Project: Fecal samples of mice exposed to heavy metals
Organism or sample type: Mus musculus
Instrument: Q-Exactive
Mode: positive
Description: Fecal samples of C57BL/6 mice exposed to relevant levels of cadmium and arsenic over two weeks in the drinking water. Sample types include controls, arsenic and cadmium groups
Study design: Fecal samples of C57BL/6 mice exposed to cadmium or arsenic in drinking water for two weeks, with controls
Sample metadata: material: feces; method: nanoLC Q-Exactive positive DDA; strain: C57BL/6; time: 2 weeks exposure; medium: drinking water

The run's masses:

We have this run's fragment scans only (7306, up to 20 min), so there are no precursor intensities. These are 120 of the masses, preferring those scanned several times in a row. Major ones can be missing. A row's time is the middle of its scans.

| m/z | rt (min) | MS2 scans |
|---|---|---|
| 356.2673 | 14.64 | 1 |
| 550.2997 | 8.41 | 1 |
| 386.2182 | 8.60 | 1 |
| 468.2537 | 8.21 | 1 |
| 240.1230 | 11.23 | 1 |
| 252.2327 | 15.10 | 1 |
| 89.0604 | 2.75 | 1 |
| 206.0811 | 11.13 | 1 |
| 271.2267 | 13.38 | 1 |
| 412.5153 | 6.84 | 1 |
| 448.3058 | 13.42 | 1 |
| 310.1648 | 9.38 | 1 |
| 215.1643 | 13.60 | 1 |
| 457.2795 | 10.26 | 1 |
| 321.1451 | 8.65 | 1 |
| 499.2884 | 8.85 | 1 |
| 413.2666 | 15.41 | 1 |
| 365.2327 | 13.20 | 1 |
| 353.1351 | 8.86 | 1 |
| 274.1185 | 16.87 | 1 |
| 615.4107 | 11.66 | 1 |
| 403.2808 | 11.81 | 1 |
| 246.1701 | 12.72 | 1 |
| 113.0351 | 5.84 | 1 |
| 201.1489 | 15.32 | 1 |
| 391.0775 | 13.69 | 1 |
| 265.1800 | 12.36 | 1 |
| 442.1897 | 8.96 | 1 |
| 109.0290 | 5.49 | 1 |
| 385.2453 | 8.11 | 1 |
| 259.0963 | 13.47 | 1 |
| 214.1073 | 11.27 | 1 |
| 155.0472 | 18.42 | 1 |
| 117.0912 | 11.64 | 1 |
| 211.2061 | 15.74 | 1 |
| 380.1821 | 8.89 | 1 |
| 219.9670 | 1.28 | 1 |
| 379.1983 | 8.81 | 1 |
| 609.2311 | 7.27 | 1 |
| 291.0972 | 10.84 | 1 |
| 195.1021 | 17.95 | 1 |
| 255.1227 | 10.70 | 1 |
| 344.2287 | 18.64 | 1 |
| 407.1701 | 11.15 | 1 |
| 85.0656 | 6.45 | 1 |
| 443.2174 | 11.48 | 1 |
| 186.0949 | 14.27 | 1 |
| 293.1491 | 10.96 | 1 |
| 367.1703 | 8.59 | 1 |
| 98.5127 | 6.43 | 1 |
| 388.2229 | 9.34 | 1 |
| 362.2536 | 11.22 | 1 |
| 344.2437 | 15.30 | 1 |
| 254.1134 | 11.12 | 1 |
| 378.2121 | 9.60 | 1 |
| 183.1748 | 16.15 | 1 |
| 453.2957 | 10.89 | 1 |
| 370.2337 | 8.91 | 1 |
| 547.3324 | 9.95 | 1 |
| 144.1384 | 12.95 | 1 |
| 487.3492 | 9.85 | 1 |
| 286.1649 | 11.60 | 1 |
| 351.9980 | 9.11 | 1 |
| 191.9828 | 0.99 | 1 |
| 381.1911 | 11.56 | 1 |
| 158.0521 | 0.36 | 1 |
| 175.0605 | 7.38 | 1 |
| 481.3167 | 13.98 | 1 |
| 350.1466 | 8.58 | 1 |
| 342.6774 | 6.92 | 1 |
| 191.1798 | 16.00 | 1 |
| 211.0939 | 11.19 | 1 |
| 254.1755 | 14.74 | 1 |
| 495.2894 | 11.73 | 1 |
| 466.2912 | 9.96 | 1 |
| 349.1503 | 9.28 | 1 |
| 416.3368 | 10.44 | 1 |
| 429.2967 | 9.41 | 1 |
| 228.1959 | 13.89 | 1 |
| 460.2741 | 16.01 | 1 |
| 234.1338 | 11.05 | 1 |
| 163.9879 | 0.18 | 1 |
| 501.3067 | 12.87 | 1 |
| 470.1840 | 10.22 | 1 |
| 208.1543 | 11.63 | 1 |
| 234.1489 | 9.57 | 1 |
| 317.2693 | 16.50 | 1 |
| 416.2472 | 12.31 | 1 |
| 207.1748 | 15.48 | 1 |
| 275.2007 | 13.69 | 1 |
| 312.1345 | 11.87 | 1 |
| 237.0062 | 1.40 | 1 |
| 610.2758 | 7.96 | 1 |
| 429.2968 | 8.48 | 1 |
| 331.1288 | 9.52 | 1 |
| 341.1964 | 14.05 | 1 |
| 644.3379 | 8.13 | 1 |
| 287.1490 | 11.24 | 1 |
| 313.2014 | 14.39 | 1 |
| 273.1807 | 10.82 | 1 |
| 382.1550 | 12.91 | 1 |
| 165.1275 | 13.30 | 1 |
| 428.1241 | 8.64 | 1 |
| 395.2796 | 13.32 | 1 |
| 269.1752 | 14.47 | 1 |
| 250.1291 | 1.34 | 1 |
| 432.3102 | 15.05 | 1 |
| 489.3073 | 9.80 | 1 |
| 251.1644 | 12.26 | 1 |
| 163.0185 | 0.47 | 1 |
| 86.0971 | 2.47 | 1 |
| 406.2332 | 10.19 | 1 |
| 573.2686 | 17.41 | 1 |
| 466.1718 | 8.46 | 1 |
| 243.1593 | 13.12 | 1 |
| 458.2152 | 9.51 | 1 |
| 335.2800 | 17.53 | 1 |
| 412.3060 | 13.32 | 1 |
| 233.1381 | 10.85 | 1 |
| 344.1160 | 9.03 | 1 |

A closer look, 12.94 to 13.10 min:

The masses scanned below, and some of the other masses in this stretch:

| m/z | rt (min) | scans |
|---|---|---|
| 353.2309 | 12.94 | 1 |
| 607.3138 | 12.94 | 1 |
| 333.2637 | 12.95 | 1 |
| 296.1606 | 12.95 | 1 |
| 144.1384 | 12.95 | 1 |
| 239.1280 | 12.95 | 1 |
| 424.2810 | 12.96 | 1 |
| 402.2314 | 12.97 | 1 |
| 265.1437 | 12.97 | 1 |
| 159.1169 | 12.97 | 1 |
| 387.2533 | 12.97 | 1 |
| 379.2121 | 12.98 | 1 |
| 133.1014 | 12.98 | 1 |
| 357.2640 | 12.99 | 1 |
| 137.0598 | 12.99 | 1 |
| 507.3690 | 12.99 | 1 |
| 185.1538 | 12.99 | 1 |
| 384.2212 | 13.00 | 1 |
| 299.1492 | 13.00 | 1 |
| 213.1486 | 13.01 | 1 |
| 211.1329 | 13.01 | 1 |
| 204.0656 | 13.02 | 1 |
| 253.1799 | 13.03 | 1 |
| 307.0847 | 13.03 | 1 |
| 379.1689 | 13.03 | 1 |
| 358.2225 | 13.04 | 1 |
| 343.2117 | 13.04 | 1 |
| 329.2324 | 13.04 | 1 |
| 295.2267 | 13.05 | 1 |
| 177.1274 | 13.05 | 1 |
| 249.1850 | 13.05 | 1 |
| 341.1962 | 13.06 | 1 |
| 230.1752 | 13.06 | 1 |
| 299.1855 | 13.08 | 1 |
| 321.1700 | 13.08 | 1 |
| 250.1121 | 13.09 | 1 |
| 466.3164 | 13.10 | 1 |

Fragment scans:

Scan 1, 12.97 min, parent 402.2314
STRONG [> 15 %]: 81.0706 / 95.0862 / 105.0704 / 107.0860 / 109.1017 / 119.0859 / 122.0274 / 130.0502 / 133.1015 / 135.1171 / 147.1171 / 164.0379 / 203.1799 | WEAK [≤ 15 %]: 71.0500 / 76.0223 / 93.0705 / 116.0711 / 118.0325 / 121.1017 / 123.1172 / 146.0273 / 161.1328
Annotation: Likely formula C20H35NO5S ([M+H]+, ion C20H36NO5S+). (p = 0.90).
Fragment ions:
71.0500 C4H7O+
76.0223 C2H6NS+
81.0706 C6H9+
93.0705 C7H9+
95.0862 C7H11+
105.0704 C8H9+
107.0860 C8H11+
109.1017 C8H13+
116.0711 C5H10NO2+
118.0325 C4H8NOS+
119.0859 C9H11+
121.1017 C9H13+
122.0274 C3H8NO2S+
123.1172 C9H15+
130.0502 C5H8NO3+
133.1015 C10H13+
135.1171 C10H15+
146.0273 C5H8NO2S+
147.1171 C11H15+
161.1328 C12H17+
164.0379 C5H10NO3S+
203.1799 C15H23+ (loss of C5H13NO5S)

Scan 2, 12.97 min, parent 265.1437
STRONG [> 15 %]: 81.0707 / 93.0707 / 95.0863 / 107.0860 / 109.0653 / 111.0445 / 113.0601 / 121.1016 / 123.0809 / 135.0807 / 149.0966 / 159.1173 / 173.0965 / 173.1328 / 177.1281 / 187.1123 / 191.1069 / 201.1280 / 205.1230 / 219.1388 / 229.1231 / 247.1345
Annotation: Composition C15H21O4+; not identified further. (p = 1.00).
Fragment ions:
81.0707 C6H9+ (loss of C9H12O4)
93.0707 C7H9+ (loss of C8H12O4)
95.0863 C7H11+ (loss of C8H10O4)
107.0860 C8H11+ (loss of C7H10O4)
109.0653 C7H9O+ (loss of C8H12O3)
111.0445 C6H7O2+ (loss of C9H14O2)
113.0601 C6H9O2+ (loss of C9H12O2)
121.1016 C9H13+ (loss of C6H8O4)
123.0809 C8H11O+ (loss of C7H10O3)
135.0807 C9H11O+ (loss of C6H10O3)
149.0966 C10H13O+ (loss of C5H8O3)
159.1173 C12H15+ (loss of C3H6O4)
173.0965 C12H13O+ (loss of C3H8O3)
173.1328 C13H17+ (loss of C2H4O4)
177.1281 C12H17O+ (loss of C3H4O3)
187.1123 C13H15O+ (loss of C2H6O3)
191.1069 C12H15O2+ (loss of C3H6O2)
201.1280 C14H17O+ (loss of CH2O2 + H2O)
205.1230 C13H17O2+ (loss of C2H4O2)
219.1388 C14H19O2+ (loss of CH2O2)
229.1231 C15H17O2+ (loss of 2 H2O)
247.1345 C15H19O3+ (loss of H2O)

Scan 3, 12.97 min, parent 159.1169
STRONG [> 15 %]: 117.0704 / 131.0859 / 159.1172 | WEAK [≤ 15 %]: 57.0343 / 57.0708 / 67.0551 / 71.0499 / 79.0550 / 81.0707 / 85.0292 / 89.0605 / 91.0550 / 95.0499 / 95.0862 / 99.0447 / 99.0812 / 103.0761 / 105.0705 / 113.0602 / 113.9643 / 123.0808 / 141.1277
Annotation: Composition C12H15+; not identified further. (p = 1.00).
Fragment ions:
57.0708 C4H9+ (loss of C8H6)
67.0551 C5H7+ (loss of C7H8)
79.0550 C6H7+ (loss of C6H8)
81.0707 C6H9+ (loss of C6H6)
91.0550 C7H7+ (loss of C5H8)
95.0862 C7H11+ (loss of C5H4)
105.0705 C8H9+ (loss of C4H6)
117.0704 C9H9+ (loss of C3H6)
131.0859 C10H11+ (loss of C2H4)
159.1172 precursor

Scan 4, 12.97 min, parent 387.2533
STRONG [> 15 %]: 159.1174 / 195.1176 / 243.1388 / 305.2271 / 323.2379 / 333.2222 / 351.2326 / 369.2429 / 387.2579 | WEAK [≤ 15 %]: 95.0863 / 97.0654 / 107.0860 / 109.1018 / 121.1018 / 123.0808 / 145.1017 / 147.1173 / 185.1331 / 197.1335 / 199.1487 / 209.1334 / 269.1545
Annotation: Composition C24H35O4+; not identified further. (p = 1.00).
Fragment ions:
95.0863 C7H11+
97.0654 C6H9O+
107.0860 C8H11+
109.1018 C8H13+
121.1018 C9H13+
123.0808 C8H11O+
145.1017 C11H13+
147.1173 C11H15+
159.1174 C12H15+
185.1331 C14H17+
195.1176 C15H15+ (loss of C9H20O4)
197.1335 C15H17+ (loss of C9H18O4)
199.1487 C15H19+ (loss of C9H16O4)
209.1334 C16H17+ (loss of C8H18O4)
243.1388 C16H19O2+ (loss of C8H16O2)
269.1545 C18H21O2+ (loss of C6H14O2)
305.2271 C23H29+
323.2379 C23H31O+ (loss of CH2O2 + H2O)
333.2222 C24H29O+ (loss of 3 H2O)
351.2326 C24H31O2+ (loss of 2 H2O)
369.2429 C24H33O3+ (loss of H2O)
387.2579 precursor

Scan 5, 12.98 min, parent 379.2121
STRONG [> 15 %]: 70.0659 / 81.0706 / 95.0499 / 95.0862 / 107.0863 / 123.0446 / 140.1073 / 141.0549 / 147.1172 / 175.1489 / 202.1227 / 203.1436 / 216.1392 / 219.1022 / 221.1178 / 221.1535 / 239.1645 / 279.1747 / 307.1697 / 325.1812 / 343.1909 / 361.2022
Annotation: Neutral losses: H2O to 361.2022, 2 H2O to 343.1909, 3 H2O to 325.1812. Fragments with one fitting formula: 147.1172 C11H15+, 107.0863 C8H11+, 95.0862 C7H11+, 95.0499 C6H7O+, 81.0706 C6H9+, 70.0659 C4H8N+. No formula scored well. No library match.

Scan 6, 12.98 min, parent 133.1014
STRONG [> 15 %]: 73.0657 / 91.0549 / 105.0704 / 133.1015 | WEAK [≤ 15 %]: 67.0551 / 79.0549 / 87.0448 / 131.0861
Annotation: Composition C10H13+; not identified further. Possibly formed in the source. (p = 1.00).
Fragment ions:
67.0551 C5H7+ (loss of C5H6)
79.0549 C6H7+ (loss of C4H6)
91.0549 C7H7+ (loss of C3H6)
105.0704 C8H9+ (loss of C2H4)
133.1015 precursor

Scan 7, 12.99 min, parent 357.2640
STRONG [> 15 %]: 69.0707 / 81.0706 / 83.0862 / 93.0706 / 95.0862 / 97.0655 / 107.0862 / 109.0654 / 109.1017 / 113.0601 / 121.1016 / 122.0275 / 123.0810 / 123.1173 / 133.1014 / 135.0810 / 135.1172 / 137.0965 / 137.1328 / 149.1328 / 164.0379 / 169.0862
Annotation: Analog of FA 20:3;O2; mass difference +18.0106, +H2O. Ion formula C20H37O5+. The scaffold is a hypothesis.
Fragment ions:
69.0707 C5H9+
81.0706 C6H9+
83.0862 C6H11+
93.0706 C7H9+
95.0862 C7H11+
97.0655 C6H9O+
107.0862 C8H11+
109.0654 C7H9O+
109.1017 C8H13+
113.0601 C6H9O2+
121.1016 C9H13+
123.0810 C8H11O+
123.1173 C9H15+
133.1014 C10H13+
135.0810 C9H11O+
135.1172 C10H15+
137.0965 C9H13O+
137.1328 C10H17+
149.1328 C11H17+
169.0862 C9H13O3+ (loss of C11H24O2)

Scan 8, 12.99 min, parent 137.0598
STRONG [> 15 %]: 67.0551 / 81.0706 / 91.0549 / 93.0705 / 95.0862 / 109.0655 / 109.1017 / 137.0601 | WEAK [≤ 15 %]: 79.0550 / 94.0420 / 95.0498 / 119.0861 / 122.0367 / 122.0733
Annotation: Likely formula C8H8O2 ([M+H]+, ion C8H9O2+). (p = 0.81).
Fragment ions:
67.0551 C5H7+ (loss of C3H2O2)
79.0550 C6H7+ (loss of C2H2O2)
81.0706 C6H9+ (loss of C2O2)
91.0549 C7H7+ (loss of CH2O2)
93.0705 C7H9+ (loss of CO2)
95.0498 C6H7O+ (loss of C2H2O)
109.0655 C7H9O+ (loss of CO)
122.0367 C7H6O2+•
137.0601 precursor

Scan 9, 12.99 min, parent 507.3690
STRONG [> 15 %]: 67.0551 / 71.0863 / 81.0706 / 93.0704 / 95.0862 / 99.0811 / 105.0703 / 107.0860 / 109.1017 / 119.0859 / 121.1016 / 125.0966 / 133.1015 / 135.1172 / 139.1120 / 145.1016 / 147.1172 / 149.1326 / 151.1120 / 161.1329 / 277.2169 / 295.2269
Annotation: Composition C30H51O6+; not identified further. (p = 0.98).
Fragment ions:
67.0551 C5H7+
71.0863 C5H11+
81.0706 C6H9+
93.0704 C7H9+
95.0862 C7H11+
99.0811 C6H11O+
105.0703 C8H9+
107.0860 C8H11+
109.1017 C8H13+
119.0859 C9H11+
121.1016 C9H13+
125.0966 C8H13O+
133.1015 C10H13+
135.1172 C10H15+
139.1120 C9H15O+
145.1016 C11H13+
147.1172 C11H15+
149.1326 C11H17+
151.1120 C10H15O+
161.1329 C12H17+
277.2169 C18H29O2+
295.2269 C18H31O3+

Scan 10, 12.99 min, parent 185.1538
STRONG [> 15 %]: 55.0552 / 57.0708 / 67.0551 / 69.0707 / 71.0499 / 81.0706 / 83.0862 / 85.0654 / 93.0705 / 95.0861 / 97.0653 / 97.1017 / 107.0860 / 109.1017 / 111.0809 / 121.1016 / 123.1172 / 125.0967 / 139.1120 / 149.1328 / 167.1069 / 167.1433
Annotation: Tentatively delta-Undecalactone, CCCCCCC1CCCC(=O)O1 or a related isomer (C11H20O2, [M+H]+). (p = 0.60).
Fragment ions:
55.0552 C4H7+ (loss of C7H14O2)
57.0708 C4H9+ (loss of C7H12O2)
67.0551 C5H7+ (loss of C6H14O2)
69.0707 C5H9+ (loss of C6H12O2)
71.0499 C4H7O+ (loss of C7H14O)
81.0706 C6H9+ (loss of C5H12O2)
83.0862 C6H11+ (loss of C5H10O2)
85.0654 C5H9O+ (loss of C6H12O)
93.0705 C7H9+
95.0861 C7H11+ (loss of C4H10O2)
97.0653 C6H9O+ (loss of C5H12O)
97.1017 C7H13+ (loss of C4H8O2)
107.0860 C8H11+
109.1017 C8H13+ (loss of C3H8O2)
111.0809 C7H11O+ (loss of C4H10O)
121.1016 C9H13+
123.1172 C9H15+ (loss of C2H6O2)
125.0967 C8H13O+ (loss of C3H8O)
139.1120 C9H15O+ (loss of C2H6O)
149.1328 C11H17+ (loss of 2 H2O)
167.1433 C11H19O+ (loss of H2O)
Possible structures for C11H20O2 [M+H]+ (probability):
delta-Undecalactone, CCCCCCC1CCCC(=O)O1 (0.25)
CCCCCCC1(C)CCC(=O)O1 (0.04)
not listed (0.71)

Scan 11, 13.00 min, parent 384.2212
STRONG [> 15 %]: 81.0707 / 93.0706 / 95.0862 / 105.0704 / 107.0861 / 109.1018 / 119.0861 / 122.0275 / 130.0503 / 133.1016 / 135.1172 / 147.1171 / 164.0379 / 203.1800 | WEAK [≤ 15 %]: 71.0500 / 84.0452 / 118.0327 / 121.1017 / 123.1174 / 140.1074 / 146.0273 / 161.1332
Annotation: Appears at about the same time as scan 1, and together they fit one molecule, C20H35NO5S, as [M+H]+ there and [M+H-H2O]+ here. So this ion is probably C20H34NO4S+.
Fragment ions:
71.0500 C4H7O+
81.0707 C6H9+
84.0452 C4H6NO+
93.0706 C7H9+
95.0862 C7H11+
105.0704 C8H9+
107.0861 C8H11+
109.1018 C8H13+
118.0327 C4H8NOS+
119.0861 C9H11+
121.1017 C9H13+
122.0275 C3H8NO2S+
123.1174 C9H15+
130.0503 C5H8NO3+
133.1016 C10H13+
135.1172 C10H15+
140.1074 C8H14NO+
146.0273 C5H8NO2S+
147.1171 C11H15+
161.1332 C12H17+
164.0379 C5H10NO3S+
203.1800 C15H23+ (loss of C5H11NO4S)

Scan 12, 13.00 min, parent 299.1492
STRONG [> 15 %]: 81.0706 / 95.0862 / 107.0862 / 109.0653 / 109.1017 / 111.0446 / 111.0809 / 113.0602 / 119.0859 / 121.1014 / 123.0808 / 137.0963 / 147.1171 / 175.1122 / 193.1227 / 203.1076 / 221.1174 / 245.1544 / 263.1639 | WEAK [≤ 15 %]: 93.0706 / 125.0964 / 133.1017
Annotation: Likely formula C15H22O6 ([M+H]+, ion C15H23O6+). (p = 0.75).
Fragment ions:
81.0706 C6H9+
93.0706 C7H9+
95.0862 C7H11+
107.0862 C8H11+ (loss of C7H12O6)
109.0653 C7H9O+ (loss of C8H14O5)
109.1017 C8H13+ (loss of C7H10O6)
111.0446 C6H7O2+ (loss of C9H16O4)
111.0809 C7H11O+ (loss of C8H12O5)
113.0602 C6H9O2+ (loss of C9H14O4)
119.0859 C9H11+ (loss of C6H12O6)
121.1014 C9H13+ (loss of C6H10O6)
123.0808 C8H11O+ (loss of C7H12O5)
125.0964 C8H13O+ (loss of C7H10O5)
133.1017 C10H13+ (loss of C5H10O6)
137.0963 C9H13O+ (loss of C6H10O5)
147.1171 C11H15+ (loss of C4H8O6)
175.1122 C12H15O+ (loss of C3H8O5)
193.1227 C12H17O2+ (loss of C3H6O4)
203.1076 C13H15O2+
221.1174 C13H17O3+ (loss of C2H6O3)

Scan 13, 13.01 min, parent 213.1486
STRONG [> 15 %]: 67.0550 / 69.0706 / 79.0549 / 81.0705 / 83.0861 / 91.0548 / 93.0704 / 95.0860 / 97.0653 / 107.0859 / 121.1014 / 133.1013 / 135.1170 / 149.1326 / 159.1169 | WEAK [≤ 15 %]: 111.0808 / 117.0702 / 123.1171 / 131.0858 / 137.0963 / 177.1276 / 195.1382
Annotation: Composition C12H21O3+; not identified further. (p = 1.00).
Fragment ions:
67.0550 C5H7+ (loss of C7H14O3)
69.0706 C5H9+ (loss of C7H12O3)
79.0549 C6H7+ (loss of C6H14O3)
81.0705 C6H9+ (loss of C6H12O3)
83.0861 C6H11+ (loss of C6H10O3)
91.0548 C7H7+
93.0704 C7H9+ (loss of C5H12O3)
95.0860 C7H11+ (loss of C5H10O3)
97.0653 C6H9O+ (loss of C6H12O2)
107.0859 C8H11+ (loss of C4H10O3)
111.0808 C7H11O+ (loss of C5H10O2)
117.0702 C9H9+
121.1014 C9H13+ (loss of C3H8O3)
123.1171 C9H15+ (loss of C3H6O3)
131.0858 C10H11+
133.1013 C10H13+
135.1170 C10H15+ (loss of C2H6O3)
137.0963 C9H13O+ (loss of C3H8O2)
149.1326 C11H17+ (loss of CH2O2 + H2O)
159.1169 C12H15+ (loss of 3 H2O)
177.1276 C12H17O+ (loss of 2 H2O)
195.1382 C12H19O2+ (loss of H2O)

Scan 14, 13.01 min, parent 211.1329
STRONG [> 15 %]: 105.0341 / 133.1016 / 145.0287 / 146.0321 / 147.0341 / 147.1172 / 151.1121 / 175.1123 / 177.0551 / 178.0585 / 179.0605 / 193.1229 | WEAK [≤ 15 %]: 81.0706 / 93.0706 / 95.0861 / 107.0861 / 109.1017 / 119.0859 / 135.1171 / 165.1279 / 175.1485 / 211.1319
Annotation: Likely formula C12H18O3 ([M+H]+, ion C12H19O3+). Much of the strong signal is not assigned to this ion.

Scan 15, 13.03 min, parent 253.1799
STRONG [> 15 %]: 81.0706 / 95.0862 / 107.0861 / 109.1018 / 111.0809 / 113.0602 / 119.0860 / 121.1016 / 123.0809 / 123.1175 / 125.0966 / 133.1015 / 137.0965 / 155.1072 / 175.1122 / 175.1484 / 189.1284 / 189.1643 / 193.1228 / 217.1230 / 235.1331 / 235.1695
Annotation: Composition C15H25O3+; not identified further. (p = 1.00).
Fragment ions:
81.0706 C6H9+ (loss of C9H16O3)
95.0862 C7H11+ (loss of C8H14O3)
107.0861 C8H11+ (loss of C7H14O3)
109.1018 C8H13+ (loss of C7H12O3)
111.0809 C7H11O+ (loss of C8H14O2)
113.0602 C6H9O2+ (loss of C9H16O)
119.0860 C9H11+ (loss of C6H14O3)
121.1016 C9H13+ (loss of C6H12O3)
123.0809 C8H11O+ (loss of C7H14O2)
123.1175 C9H15+ (loss of C6H10O3)
125.0966 C8H13O+ (loss of C7H12O2)
133.1015 C10H13+ (loss of C5H12O3)
137.0965 C9H13O+ (loss of C6H12O2)
155.1072 C9H15O2+ (loss of C6H10O)
175.1122 C12H15O+
175.1484 C13H19+ (loss of C2H6O3)
189.1284 C13H17O+
189.1643 C14H21+ (loss of CH2O2 + H2O)
193.1228 C12H17O2+ (loss of C3H8O)
235.1695 C15H23O2+ (loss of H2O)

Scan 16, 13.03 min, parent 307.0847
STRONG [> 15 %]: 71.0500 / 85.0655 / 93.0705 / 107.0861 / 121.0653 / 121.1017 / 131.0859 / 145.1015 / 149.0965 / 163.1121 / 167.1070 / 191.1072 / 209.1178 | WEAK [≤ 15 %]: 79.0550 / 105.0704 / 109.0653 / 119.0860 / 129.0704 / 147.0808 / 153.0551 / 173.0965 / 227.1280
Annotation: Ion formula probably C12H19O7S+. (p = 0.55).
Fragment ions:
71.0500 C4H7O+
79.0550 C6H7+
85.0655 C5H9O+
93.0705 C7H9+
105.0704 C8H9+
107.0861 C8H11+ (loss of C4H8O7S)
109.0653 C7H9O+ (loss of C5H10O6S)
119.0860 C9H11+ (loss of C3H8O7S)
121.0653 C8H9O+ (loss of C4H10O6S)
121.1017 C9H13+ (loss of C3H6O7S)
129.0704 C10H9+
131.0859 C10H11+
145.1015 C11H13+
147.0808 C10H11O+
149.0965 C10H13O+ (loss of C2H6O6S)
153.0551 C8H9O3+ (loss of C4H10O4S)
163.1121 C11H15O+ (loss of CH4O6S)
167.1070 C10H15O2+ (loss of C2H4O5S)
209.1178 C12H17O3+ (loss of H2O4S)
227.1280 C12H19O4+ (loss of SO3)
Possible structures for C12H18O7S [M+H]+ (probability):
Sulfo jasmonate, O=C(O)CC1CCC(=O)C1CC=CCCOS(=O)(=O)O (0.24)
CC(C=CCC1C(=O)CCC1CC(=O)O)OS(=O)(=O)O (0.06)
not listed (0.70)

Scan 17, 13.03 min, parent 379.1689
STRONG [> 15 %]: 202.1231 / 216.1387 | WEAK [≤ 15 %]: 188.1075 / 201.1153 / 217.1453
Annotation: Tentative formulas, best first: C19H27N2O4S+ 0.42. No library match.

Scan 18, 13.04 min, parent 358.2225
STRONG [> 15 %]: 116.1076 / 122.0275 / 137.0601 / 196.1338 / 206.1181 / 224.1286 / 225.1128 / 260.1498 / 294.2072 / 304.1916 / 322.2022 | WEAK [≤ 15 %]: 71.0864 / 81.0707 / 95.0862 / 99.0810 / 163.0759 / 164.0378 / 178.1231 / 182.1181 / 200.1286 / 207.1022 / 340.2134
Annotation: Composition C18H32NO6+; not identified further. (p = 0.96).
Fragment ions:
71.0864 C5H11+
81.0707 C6H9+
95.0862 C7H11+
99.0810 C6H11O+
116.1076 C6H14NO+
137.0601 C8H9O2+
163.0759 C10H11O2+
178.1231 C11H16NO+ (loss of C7H16O5)
182.1181 C10H16NO2+ (loss of C8H16O4)
196.1338 C11H18NO2+ (loss of C7H14O4)
200.1286 C10H18NO3+ (loss of C8H14O3)
224.1286 C12H18NO3+ (loss of C6H14O3)
225.1128 C12H17O4+ (loss of C6H15NO2)
260.1498 C12H22NO5+ (loss of C6H10O)
294.2072 C17H28NO3+ (loss of CH2O2 + H2O)
304.1916 C18H26NO3+ (loss of 3 H2O)
322.2022 C18H28NO4+ (loss of 2 H2O)
340.2134 C18H30NO5+ (loss of H2O)

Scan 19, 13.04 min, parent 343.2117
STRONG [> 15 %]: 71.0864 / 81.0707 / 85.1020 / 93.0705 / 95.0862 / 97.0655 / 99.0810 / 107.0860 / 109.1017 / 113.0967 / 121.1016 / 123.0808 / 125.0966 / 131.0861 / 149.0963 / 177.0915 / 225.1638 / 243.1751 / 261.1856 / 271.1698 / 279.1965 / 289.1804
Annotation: Composition C18H31O6+; not identified further. (p = 0.97).
Fragment ions:
71.0864 C5H11+
81.0707 C6H9+
85.1020 C6H13+
93.0705 C7H9+
95.0862 C7H11+
97.0655 C6H9O+
99.0810 C6H11O+
107.0860 C8H11+
109.1017 C8H13+
113.0967 C7H13O+
121.1016 C9H13+
123.0808 C8H11O+
125.0966 C8H13O+
131.0861 C10H11+
149.0963 C10H13O+ (loss of C8H18O5)
177.0915 C11H13O2+
225.1638 C17H21+
243.1751 C17H23O+
261.1856 C17H25O2+
271.1698 C18H23O2+
279.1965 C17H27O3+ (loss of CH2O2 + H2O)
289.1804 C18H25O3+ (loss of 3 H2O)

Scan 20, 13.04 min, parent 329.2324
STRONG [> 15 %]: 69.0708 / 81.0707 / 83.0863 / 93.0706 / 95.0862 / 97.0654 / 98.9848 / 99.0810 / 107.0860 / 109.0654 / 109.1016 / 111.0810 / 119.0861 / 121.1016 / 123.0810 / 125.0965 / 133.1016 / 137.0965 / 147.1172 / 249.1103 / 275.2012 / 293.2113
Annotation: Ion formula probably C18H33O5+. (p = 0.81).
Fragment ions:
69.0708 C5H9+
81.0707 C6H9+
83.0863 C6H11+
93.0706 C7H9+
95.0862 C7H11+
97.0654 C6H9O+
99.0810 C6H11O+
107.0860 C8H11+
109.0654 C7H9O+
109.1016 C8H13+
111.0810 C7H11O+
119.0861 C9H11+
121.1016 C9H13+
123.0810 C8H11O+
125.0965 C8H13O+
133.1016 C10H13+
137.0965 C9H13O+ (loss of C9H20O4)
147.1172 C11H15+
275.2012 C18H27O2+ (loss of 3 H2O)
293.2113 C18H29O3+ (loss of 2 H2O)

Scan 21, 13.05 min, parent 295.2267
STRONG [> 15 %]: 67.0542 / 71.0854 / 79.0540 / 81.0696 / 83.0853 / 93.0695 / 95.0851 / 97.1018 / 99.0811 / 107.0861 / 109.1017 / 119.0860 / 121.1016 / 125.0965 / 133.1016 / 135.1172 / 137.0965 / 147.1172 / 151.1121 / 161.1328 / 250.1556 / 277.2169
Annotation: Composition C18H31O3+; not identified further. (p = 1.00).
Fragment ions:
67.0542 C5H7+
71.0854 C5H11+
79.0540 C6H7+
81.0696 C6H9+
83.0853 C6H11+
93.0695 C7H9+
95.0851 C7H11+
97.1018 C7H13+ (loss of C11H18O3)
99.0811 C6H11O+ (loss of C12H20O2)
107.0861 C8H11+ (loss of C10H20O3)
109.1017 C8H13+ (loss of C10H18O3)
119.0860 C9H11+ (loss of C9H20O3)
121.1016 C9H13+ (loss of C9H18O3)
125.0965 C8H13O+ (loss of C10H18O2)
133.1016 C10H13+ (loss of C8H18O3)
135.1172 C10H15+ (loss of C8H16O3)
137.0965 C9H13O+ (loss of C9H18O2)
147.1172 C11H15+ (loss of C7H16O3)
151.1121 C10H15O+ (loss of C8H16O2)
161.1328 C12H17+ (loss of C6H14O3)
277.2169 C18H29O2+ (loss of H2O)

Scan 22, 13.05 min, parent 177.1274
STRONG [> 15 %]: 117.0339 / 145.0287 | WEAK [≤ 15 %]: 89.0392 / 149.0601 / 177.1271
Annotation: Ion formula probably C12H17O+. A better scan would help confirm this. Much of the strong signal is not assigned to this ion.

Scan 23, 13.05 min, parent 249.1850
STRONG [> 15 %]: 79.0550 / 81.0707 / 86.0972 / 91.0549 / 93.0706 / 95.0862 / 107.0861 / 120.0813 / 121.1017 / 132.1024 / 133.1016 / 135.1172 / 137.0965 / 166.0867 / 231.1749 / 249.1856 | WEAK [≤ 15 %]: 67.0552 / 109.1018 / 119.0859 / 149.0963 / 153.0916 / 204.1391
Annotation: Neutral losses: H2O to 231.1749. Fragments with one fitting formula: 135.1172 C10H15+, 133.1016 C10H13+, 121.1017 C9H13+, 119.0859 C9H11+, 109.1018 C8H13+, 107.0861 C8H11+, 95.0862 C7H11+, 93.0706 C7H9+, 91.0549 C7H7+, 86.0972 C5H12N+, 81.0707 C6H9+, 79.0550 C6H7+, 67.0552 C5H7+. No formula scored well. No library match.

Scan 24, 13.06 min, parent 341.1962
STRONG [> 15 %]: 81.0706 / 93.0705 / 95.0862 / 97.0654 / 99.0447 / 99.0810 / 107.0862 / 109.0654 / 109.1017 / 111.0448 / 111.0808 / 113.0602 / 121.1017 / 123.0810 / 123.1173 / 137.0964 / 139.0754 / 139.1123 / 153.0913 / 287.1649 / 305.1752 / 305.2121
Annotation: Ion formula probably C18H29O6+. (p = 0.80).
Fragment ions:
81.0706 C6H9+
93.0705 C7H9+
95.0862 C7H11+
97.0654 C6H9O+
99.0447 C5H7O2+
99.0810 C6H11O+
107.0862 C8H11+
109.0654 C7H9O+
109.1017 C8H13+
111.0448 C6H7O2+
111.0808 C7H11O+
113.0602 C6H9O2+
121.1017 C9H13+
123.0810 C8H11O+
123.1173 C9H15+
137.0964 C9H13O+
139.0754 C8H11O2+
139.1123 C9H15O+
153.0913 C9H13O2+ (loss of C9H16O4)
287.1649 C18H23O3+ (loss of 3 H2O)
305.1752 C18H25O4+ (loss of 2 H2O)

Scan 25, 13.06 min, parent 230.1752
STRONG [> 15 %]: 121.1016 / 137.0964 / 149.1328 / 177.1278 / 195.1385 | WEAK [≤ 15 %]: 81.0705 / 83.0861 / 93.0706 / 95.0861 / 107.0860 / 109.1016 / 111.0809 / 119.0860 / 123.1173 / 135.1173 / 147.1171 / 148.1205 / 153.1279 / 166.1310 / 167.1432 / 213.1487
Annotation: Likely formula C12H20O3 ([M+NH4]+, ion C12H24NO3+). (p = 0.94).
Fragment ions:
81.0705 C6H9+ (loss of C6H15NO3)
83.0861 C6H11+ (loss of C6H13NO3)
93.0706 C7H9+
95.0861 C7H11+ (loss of C5H13NO3)
107.0860 C8H11+
109.1016 C8H13+ (loss of C4H11NO3)
111.0809 C7H11O+ (loss of C5H13NO2)
119.0860 C9H11+
121.1016 C9H13+
123.1173 C9H15+ (loss of C3H9NO3)
135.1173 C10H15+
137.0964 C9H13O+
147.1171 C11H15+
149.1328 C11H17+
153.1279 C10H17O+ (loss of C2H7NO2)
167.1432 C11H19O+ (loss of CH5NO2)
177.1278 C12H17O+ (loss of 2 H2O + NH3)
195.1385 C12H19O2+ (loss of H2O + NH3)
213.1487 C12H21O3+ (loss of NH3)

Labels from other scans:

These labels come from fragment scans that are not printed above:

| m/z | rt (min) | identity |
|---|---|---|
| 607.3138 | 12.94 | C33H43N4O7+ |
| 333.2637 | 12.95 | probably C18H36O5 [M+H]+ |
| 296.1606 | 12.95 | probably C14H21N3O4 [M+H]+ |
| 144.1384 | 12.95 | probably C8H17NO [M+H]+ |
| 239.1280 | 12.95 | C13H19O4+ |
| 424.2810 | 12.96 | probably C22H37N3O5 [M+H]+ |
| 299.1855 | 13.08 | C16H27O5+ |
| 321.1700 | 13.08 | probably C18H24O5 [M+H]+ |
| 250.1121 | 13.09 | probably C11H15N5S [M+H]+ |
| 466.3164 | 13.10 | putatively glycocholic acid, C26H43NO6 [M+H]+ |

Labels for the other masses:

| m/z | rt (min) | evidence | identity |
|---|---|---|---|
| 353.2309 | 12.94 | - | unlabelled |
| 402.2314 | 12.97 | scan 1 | probably C20H35NO5S [M+H]+ |
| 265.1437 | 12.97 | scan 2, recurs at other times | C15H21O4+ (perhaps background, or a peak's tail) |
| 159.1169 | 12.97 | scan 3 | C12H15+ |
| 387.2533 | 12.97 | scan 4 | C24H35O4+ |
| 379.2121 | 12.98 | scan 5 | unlabelled |
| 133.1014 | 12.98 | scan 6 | C10H13+ |
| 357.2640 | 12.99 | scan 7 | C20H37O5+ |
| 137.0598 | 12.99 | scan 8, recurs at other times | probably C8H8O2 [M+H]+ (perhaps background, or a peak's tail) |
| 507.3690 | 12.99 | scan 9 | C30H51O6+ |
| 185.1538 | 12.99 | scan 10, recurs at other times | tentatively delta-Undecalactone or an isomer, C11H20O2 [M+H]+ (perhaps background, or a peak's tail) |
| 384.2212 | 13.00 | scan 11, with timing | probably [M+H-H2O]+ of the molecule that gives 402.2314 (C20H35NO5S) |
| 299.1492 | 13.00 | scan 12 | probably C15H22O6 [M+H]+ |
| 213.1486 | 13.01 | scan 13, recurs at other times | C12H21O3+ (perhaps background, or a peak's tail) |
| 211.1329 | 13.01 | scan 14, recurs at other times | probably C12H18O3 [M+H]+ (the spectrum may be mixed) (perhaps background, or a peak's tail) |
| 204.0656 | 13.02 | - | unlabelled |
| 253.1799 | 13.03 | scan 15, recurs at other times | C15H25O3+ (perhaps background, or a peak's tail) |
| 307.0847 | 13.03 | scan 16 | tentatively C12H19O7S+ |
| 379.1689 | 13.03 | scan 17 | unlabelled |
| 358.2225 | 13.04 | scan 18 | C18H32NO6+ |
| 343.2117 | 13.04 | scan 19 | C18H31O6+ |
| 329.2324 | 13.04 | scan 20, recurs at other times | tentatively C18H33O5+ (perhaps background, or a peak's tail) |
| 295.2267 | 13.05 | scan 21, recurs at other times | C18H31O3+ (perhaps background, or a peak's tail) |
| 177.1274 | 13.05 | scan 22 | tentatively C12H17O+ (the spectrum may be mixed) |
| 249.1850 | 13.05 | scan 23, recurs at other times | unlabelled (perhaps background, or a peak's tail) |
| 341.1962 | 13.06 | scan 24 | tentatively C18H29O6+ |
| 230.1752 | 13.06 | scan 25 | probably C12H20O3 [M+NH4]+ |

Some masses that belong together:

- At 12.97 min, 2 masses probably come from one molecule, C20H35NO5S: 402.2314 [M+H]+ and 384.2212 [M+H-H2O]+.